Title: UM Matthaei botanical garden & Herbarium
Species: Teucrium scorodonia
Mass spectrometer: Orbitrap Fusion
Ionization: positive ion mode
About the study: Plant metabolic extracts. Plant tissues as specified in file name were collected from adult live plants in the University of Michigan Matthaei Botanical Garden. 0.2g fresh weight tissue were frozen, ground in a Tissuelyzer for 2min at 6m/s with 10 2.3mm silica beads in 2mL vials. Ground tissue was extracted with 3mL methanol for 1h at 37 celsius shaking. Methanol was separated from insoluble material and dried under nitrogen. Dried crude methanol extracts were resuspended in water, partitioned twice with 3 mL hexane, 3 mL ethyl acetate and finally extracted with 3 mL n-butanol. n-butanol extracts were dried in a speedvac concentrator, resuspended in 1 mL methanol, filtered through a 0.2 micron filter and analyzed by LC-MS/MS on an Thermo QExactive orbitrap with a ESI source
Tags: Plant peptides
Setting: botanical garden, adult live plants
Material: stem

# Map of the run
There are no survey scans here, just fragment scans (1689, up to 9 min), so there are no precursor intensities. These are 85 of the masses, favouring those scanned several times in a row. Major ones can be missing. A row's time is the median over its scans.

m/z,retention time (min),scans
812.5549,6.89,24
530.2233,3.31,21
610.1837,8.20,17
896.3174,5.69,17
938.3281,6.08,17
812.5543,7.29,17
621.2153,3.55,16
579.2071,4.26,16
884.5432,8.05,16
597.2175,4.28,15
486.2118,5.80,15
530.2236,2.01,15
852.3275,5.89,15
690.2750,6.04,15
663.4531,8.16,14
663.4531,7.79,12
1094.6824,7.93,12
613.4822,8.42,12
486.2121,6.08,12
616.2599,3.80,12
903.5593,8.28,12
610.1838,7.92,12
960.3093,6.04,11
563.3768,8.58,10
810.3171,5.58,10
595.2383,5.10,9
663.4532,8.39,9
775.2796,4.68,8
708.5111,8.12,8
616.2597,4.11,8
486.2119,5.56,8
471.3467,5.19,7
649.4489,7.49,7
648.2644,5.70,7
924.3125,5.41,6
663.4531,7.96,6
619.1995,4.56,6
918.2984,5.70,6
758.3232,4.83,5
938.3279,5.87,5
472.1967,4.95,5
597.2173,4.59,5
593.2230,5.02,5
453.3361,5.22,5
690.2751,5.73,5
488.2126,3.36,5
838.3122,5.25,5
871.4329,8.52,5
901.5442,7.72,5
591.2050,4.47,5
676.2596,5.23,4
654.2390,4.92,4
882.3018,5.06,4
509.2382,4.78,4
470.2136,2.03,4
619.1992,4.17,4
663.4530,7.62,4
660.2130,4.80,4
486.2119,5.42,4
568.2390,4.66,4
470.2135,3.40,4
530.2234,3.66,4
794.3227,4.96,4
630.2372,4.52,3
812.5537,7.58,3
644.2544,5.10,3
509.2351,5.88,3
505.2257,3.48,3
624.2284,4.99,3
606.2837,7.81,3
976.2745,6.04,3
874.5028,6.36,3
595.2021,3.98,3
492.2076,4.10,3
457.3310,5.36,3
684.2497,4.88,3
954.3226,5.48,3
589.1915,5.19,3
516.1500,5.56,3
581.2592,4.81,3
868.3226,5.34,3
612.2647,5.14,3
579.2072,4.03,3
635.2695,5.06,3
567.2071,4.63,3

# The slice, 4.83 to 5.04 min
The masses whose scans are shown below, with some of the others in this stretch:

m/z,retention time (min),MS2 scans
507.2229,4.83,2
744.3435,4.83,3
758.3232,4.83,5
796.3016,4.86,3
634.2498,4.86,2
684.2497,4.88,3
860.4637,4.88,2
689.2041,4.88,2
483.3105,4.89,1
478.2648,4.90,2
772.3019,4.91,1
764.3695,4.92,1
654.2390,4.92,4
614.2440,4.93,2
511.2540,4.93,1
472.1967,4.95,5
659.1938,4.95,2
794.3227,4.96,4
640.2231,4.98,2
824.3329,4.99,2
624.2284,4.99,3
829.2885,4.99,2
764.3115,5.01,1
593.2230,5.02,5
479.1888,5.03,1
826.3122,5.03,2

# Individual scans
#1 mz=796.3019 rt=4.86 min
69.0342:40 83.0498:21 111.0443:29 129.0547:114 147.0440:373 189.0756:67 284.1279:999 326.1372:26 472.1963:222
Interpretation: Fragment formulas: 472.1963 C25H30NO8+, 284.1279 C17H18NO3+, 147.0440 C9H7O2+, 129.0547 C6H9O3+. Ion C37H50NO18+, likely [M+H]+ of C37H49NO18; structure open. (p = 0.98) Likely class: Organooxygen compounds.

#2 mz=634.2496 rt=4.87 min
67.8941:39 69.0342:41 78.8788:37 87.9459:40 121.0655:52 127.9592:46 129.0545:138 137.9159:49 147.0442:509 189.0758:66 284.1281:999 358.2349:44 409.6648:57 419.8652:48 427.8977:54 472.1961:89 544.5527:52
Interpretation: Assigned ions: 472.1961 C25H30NO8+, 284.1281 C17H18NO3+, 189.0758 C8H13O5+, 147.0442 C9H7O2+, 129.0545 C6H9O3+, 121.0655 C8H9O+. Ion C31H40NO13+, likely [M+H]+ of C31H39NO13; structure open. (p = 0.97) Likely class: Organooxygen compounds.

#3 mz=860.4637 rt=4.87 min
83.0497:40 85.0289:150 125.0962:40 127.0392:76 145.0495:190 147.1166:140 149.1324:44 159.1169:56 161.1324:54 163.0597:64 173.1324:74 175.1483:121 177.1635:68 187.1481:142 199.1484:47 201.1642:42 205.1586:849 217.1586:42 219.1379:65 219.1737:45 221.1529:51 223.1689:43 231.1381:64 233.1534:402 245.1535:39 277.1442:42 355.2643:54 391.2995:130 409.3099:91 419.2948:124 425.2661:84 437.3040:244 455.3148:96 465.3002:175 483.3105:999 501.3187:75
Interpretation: Ion C42H70NO17+, likely [M+NH4]+ of C42H66O17; structure open. (p = 0.99)

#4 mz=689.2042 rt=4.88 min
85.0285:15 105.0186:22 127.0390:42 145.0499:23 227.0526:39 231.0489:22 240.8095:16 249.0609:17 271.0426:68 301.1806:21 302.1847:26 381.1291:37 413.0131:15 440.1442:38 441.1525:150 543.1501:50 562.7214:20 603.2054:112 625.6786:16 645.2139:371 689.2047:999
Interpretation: Fragment formulas: 645.2139 C30H38NaO14+, 441.1525 C22H26NaO8+. Ion C31H38NaO16+, likely [M+Na]+ of C31H38O16; structure open. (p = 0.94)

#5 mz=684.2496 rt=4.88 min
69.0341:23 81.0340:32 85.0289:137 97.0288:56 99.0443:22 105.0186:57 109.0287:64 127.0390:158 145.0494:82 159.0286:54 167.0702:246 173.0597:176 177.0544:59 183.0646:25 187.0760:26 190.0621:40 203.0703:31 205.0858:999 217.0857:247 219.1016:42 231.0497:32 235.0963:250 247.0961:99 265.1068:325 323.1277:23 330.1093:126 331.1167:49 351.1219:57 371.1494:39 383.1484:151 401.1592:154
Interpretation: Comes out with scan 4, and the two masses fit one molecule, C31H38O16, as [M+Na]+ there and [M+NH4]+ here. So this ion is probably C31H42NO16+.
Structure candidates for C31H38O16 [M+NH4]+, most likely first:
  COc1cc(C2OCC3C(c4cc(OC)c(OC5OC(COC(=O)CC(=O)O)C(O)C(O)C5O)c(OC)c4)OCC23)cc(OC)c1O (in silico) 0.22
  other 0.78

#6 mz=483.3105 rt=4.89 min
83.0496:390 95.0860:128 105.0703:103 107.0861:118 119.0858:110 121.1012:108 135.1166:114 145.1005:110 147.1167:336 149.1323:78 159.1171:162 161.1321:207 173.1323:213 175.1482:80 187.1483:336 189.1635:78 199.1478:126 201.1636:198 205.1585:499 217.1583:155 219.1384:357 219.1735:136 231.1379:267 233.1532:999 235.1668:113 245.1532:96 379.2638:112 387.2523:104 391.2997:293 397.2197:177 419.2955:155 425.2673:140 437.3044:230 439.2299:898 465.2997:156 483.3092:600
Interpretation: Assigned ions: 233.1532 C15H21O2+, 205.1585 C14H21O+. The ion is C30H43O5+. (p = 0.99)

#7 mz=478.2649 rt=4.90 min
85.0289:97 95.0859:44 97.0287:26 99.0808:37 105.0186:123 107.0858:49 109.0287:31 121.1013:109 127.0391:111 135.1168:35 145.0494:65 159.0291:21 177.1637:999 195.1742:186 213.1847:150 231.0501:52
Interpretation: Fragment formulas: 213.1847 C13H25O2+, 195.1742 C13H23O+, 177.1637 C13H21+, 105.0186 C3H5O4+. Ion C22H40NO10+, likely [M+NH4]+ of C22H36O10; structure open. (p = 0.99)

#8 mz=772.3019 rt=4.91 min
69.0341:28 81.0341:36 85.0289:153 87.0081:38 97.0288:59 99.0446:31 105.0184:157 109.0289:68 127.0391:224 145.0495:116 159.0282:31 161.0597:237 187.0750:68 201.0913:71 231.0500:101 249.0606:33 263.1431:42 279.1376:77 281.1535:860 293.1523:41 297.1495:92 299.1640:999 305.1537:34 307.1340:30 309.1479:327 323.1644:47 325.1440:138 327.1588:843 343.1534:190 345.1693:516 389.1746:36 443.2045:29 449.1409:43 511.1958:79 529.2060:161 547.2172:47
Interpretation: Assigned product ions: 345.1693 C20H25O5+, 327.1588 C20H23O4+, 309.1479 C20H21O3+, 299.1640 C19H23O3+, 281.1535 C19H21O2+, 161.0597 C10H9O2+. Best ion formula, uncertain: C35H50NO18+. (p = 0.63)

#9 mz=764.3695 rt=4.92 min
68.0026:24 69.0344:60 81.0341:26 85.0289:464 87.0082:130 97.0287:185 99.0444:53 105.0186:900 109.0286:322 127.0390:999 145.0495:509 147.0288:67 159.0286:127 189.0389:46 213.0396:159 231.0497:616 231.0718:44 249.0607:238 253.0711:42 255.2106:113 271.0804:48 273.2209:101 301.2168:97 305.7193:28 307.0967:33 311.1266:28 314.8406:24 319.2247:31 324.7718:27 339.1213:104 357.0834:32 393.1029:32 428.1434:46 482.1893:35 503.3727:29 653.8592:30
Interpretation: Assigned ions: 231.0497 C9H11O7+, 145.0495 C6H9O4+, 127.0390 C6H7O3+, 109.0286 C6H5O2+, 105.0186 C3H5O4+, 85.0289 C4H5O2+. Ion C35H58NO17+, likely [M+NH4]+ of C35H54O17; structure open. (p = 0.99) Likely class: Prenol lipids.

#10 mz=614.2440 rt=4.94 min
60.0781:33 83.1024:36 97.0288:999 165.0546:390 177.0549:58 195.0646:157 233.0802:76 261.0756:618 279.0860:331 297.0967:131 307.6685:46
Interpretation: Fragments: 261.0756 C14H13O5+, 97.0288 C5H5O2+. [M+NH4]+ of C28H36O14; a weak lead is COc1ccc(C(=O)OCC2(O)COC(OCC3OC(OCCc4ccc(O)cc4)C(O)C(O)C3O)C2O)cc1OC or something close to it. (p = 0.52). Likely class: Tannins.
Structure candidates for C28H36O14 [M+NH4]+, most likely first:
  COc1ccc(C(=O)OCC2(O)COC(OCC3OC(OCCc4ccc(O)cc4)C(O)C(O)C3O)C2O)cc1OC 0.21
  other 0.79

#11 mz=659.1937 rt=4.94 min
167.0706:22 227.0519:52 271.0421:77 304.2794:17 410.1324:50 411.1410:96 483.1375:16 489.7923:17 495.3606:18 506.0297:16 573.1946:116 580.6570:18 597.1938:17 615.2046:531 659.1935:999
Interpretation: Fragments: 615.2046 C29H36NaO13+, 411.1410 C21H24NaO7+, 271.0421 C9H12NaO8+. Ion C30H36NaO15+, likely [M+Na]+ of C30H36O15; structure open. (p = 0.96)

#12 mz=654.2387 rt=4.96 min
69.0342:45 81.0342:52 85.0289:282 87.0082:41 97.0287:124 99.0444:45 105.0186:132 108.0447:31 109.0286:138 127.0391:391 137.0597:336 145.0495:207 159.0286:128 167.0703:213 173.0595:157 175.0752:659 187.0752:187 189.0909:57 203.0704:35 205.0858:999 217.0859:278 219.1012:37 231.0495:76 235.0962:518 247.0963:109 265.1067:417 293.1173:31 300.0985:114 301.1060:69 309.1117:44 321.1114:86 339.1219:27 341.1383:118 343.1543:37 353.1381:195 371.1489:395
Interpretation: Comes out with scan 11, and together they fit one molecule, C30H36O15, as [M+Na]+ there and [M+NH4]+ here. That would make the ion C30H40NO15+.

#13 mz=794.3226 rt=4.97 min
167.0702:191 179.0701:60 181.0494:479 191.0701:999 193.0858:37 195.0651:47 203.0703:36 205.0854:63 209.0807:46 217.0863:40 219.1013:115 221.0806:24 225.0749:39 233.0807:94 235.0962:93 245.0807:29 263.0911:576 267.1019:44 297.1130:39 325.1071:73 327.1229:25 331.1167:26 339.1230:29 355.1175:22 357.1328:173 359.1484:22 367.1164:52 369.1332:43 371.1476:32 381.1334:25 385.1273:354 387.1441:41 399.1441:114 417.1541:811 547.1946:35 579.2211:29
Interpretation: Assigned ions: 417.1541 C22H25O8+, 263.0911 C14H15O5+, 191.0701 C11H11O3+. Ion C38H52NO17+, likely [M+NH4]+ of C38H48O17; structure open. (p = 0.93) Likely class: Lignan glycosides.

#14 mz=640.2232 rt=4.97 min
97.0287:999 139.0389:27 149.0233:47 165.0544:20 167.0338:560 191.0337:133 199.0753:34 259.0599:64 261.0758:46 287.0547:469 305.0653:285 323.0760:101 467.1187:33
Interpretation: Fragments: 167.0338 C8H7O4+, 97.0287 C5H5O2+. Ion C29H38NO15+, likely [M+NH4]+ of C29H34O15; structure open. (p = 0.96)

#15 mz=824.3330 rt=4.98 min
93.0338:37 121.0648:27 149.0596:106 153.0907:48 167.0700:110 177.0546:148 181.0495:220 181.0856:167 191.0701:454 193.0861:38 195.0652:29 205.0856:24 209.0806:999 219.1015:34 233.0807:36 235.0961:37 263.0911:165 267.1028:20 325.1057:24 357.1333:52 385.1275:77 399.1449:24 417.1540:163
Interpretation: Fragments: 417.1540 C22H25O8+, 263.0911 C14H15O5+, 209.0806 C11H13O4+, 191.0701 C11H11O3+, 181.0856 C10H13O3+, 181.0495 C9H9O4+. Ion C39H54NO18+, likely [M+NH4]+ of C39H50O18; structure open. (p = 0.98). Likely class: Lignan glycosides.
Structure candidates for C39H50O18 [M+NH4]+, most likely first:
  COc1cc(C2OCC3C(c4cc(OC)c(OC(CO)C(O)c5cc(OC)c(OC6OC(CO)C(O)C(O)C6O)c(OC)c5)c(OC)c4)OCC23)cc(OC)c1O 0.09
  COc1cc(C(O)C(CO)Oc2c(OC)cc(C3OCC4C(c5cc(OC)c(OC6OC(CO)C(O)C(O)C6O)c(OC)c5)OCC34)cc2OC)cc(OC)c1O 0.07
  other 0.84

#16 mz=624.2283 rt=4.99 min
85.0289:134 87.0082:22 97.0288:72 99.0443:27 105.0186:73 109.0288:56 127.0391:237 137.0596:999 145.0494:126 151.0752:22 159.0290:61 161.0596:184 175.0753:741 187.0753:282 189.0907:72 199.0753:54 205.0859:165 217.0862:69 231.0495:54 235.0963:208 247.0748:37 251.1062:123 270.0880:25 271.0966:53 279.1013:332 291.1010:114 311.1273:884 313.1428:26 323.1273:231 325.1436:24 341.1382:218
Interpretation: Assigned product ions: 311.1273 C19H19O4+, 279.1013 C18H15O3+, 187.0753 C12H11O2+, 175.0753 C11H11O2+, 137.0596 C8H9O2+, 127.0391 C6H7O3+. Ion C29H38NO14+, likely [M+NH4]+ of C29H34O14; structure open. (p = 0.97) Likely class: 2-arylbenzofuran flavonoids.

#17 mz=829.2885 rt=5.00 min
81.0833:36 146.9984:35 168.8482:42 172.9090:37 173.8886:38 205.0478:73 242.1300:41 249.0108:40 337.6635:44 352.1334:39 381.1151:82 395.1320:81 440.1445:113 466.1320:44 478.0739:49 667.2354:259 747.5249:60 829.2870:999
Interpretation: Elutes with scan 15, and the two masses fit one molecule, C39H50O18, as [M+NH4]+ there and [M+Na]+ here. That would make the ion C39H50NaO18+.
Structure candidates for C39H50O18 [M+Na]+, most likely first:
  COc1cc(C2OCC3C(c4cc(OC)c(OC(CO)C(O)c5cc(OC)c(OC6OC(CO)C(O)C(O)C6O)c(OC)c5)c(OC)c4)OCC23)cc(OC)c1O 0.26
  COc1cc(C(O)C(CO)Oc2c(OC)cc(C3OCC4C(c5cc(OC)c(OC6OC(CO)C(O)C(O)C6O)c(OC)c5)OCC34)cc2OC)cc(OC)c1O 0.06
  other 0.68

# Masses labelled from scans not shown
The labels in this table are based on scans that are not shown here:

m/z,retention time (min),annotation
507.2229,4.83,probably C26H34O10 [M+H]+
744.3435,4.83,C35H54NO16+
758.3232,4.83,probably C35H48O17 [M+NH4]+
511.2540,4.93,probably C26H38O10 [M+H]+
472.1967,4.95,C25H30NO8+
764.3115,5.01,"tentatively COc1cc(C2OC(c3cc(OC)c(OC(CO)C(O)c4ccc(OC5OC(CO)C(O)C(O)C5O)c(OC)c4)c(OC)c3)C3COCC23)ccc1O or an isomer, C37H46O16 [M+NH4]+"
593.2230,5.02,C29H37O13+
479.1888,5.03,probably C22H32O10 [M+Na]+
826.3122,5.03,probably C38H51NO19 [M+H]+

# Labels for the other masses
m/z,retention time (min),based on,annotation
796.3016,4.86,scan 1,probably C37H49NO18 [M+H]+
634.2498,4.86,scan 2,probably C31H39NO13 [M+H]+
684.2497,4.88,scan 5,probably C31H38O16 [M+NH4]+
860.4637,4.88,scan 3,probably C42H66O17 [M+NH4]+
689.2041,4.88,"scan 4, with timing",probably [M+Na]+ of the molecule that gives 684.2497 (C31H38O16)
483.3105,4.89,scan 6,C30H43O5+
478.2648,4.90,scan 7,probably C22H36O10 [M+NH4]+
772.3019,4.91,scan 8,tentatively C35H50NO18+
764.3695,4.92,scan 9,probably C35H54O17 [M+NH4]+
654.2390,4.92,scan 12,probably C30H36O15 [M+NH4]+
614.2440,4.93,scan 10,"tentatively COc1ccc(C(=O)OCC2(O)COC(OCC3OC(OCCc4ccc(O)cc4)C(O)C(O)C3O)C2O)cc1OC or an isomer, C28H36O14 [M+NH4]+"
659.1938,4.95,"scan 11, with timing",probably [M+Na]+ of the molecule that gives 654.2390 (C30H36O15)
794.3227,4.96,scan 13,probably C38H48O17 [M+NH4]+
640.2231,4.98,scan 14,probably C29H34O15 [M+NH4]+
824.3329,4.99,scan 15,probably C39H50O18 [M+NH4]+
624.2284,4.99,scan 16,probably C29H34O14 [M+NH4]+
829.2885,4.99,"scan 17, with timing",probably [M+Na]+ of the molecule that gives 824.3329 (C39H50O18)

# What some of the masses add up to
- At 4.88 min, 2 masses probably come from one molecule, C31H38O16: 684.2497 [M+NH4]+ and 689.2041 [M+Na]+.
- At 4.92 min, 2 masses probably come from one molecule, C30H36O15: 654.2390 [M+NH4]+ and 659.1938 [M+Na]+.
- At 4.99 min, 2 masses probably come from one molecule, C39H50O18: 824.3329 [M+NH4]+ and 829.2885 [M+Na]+.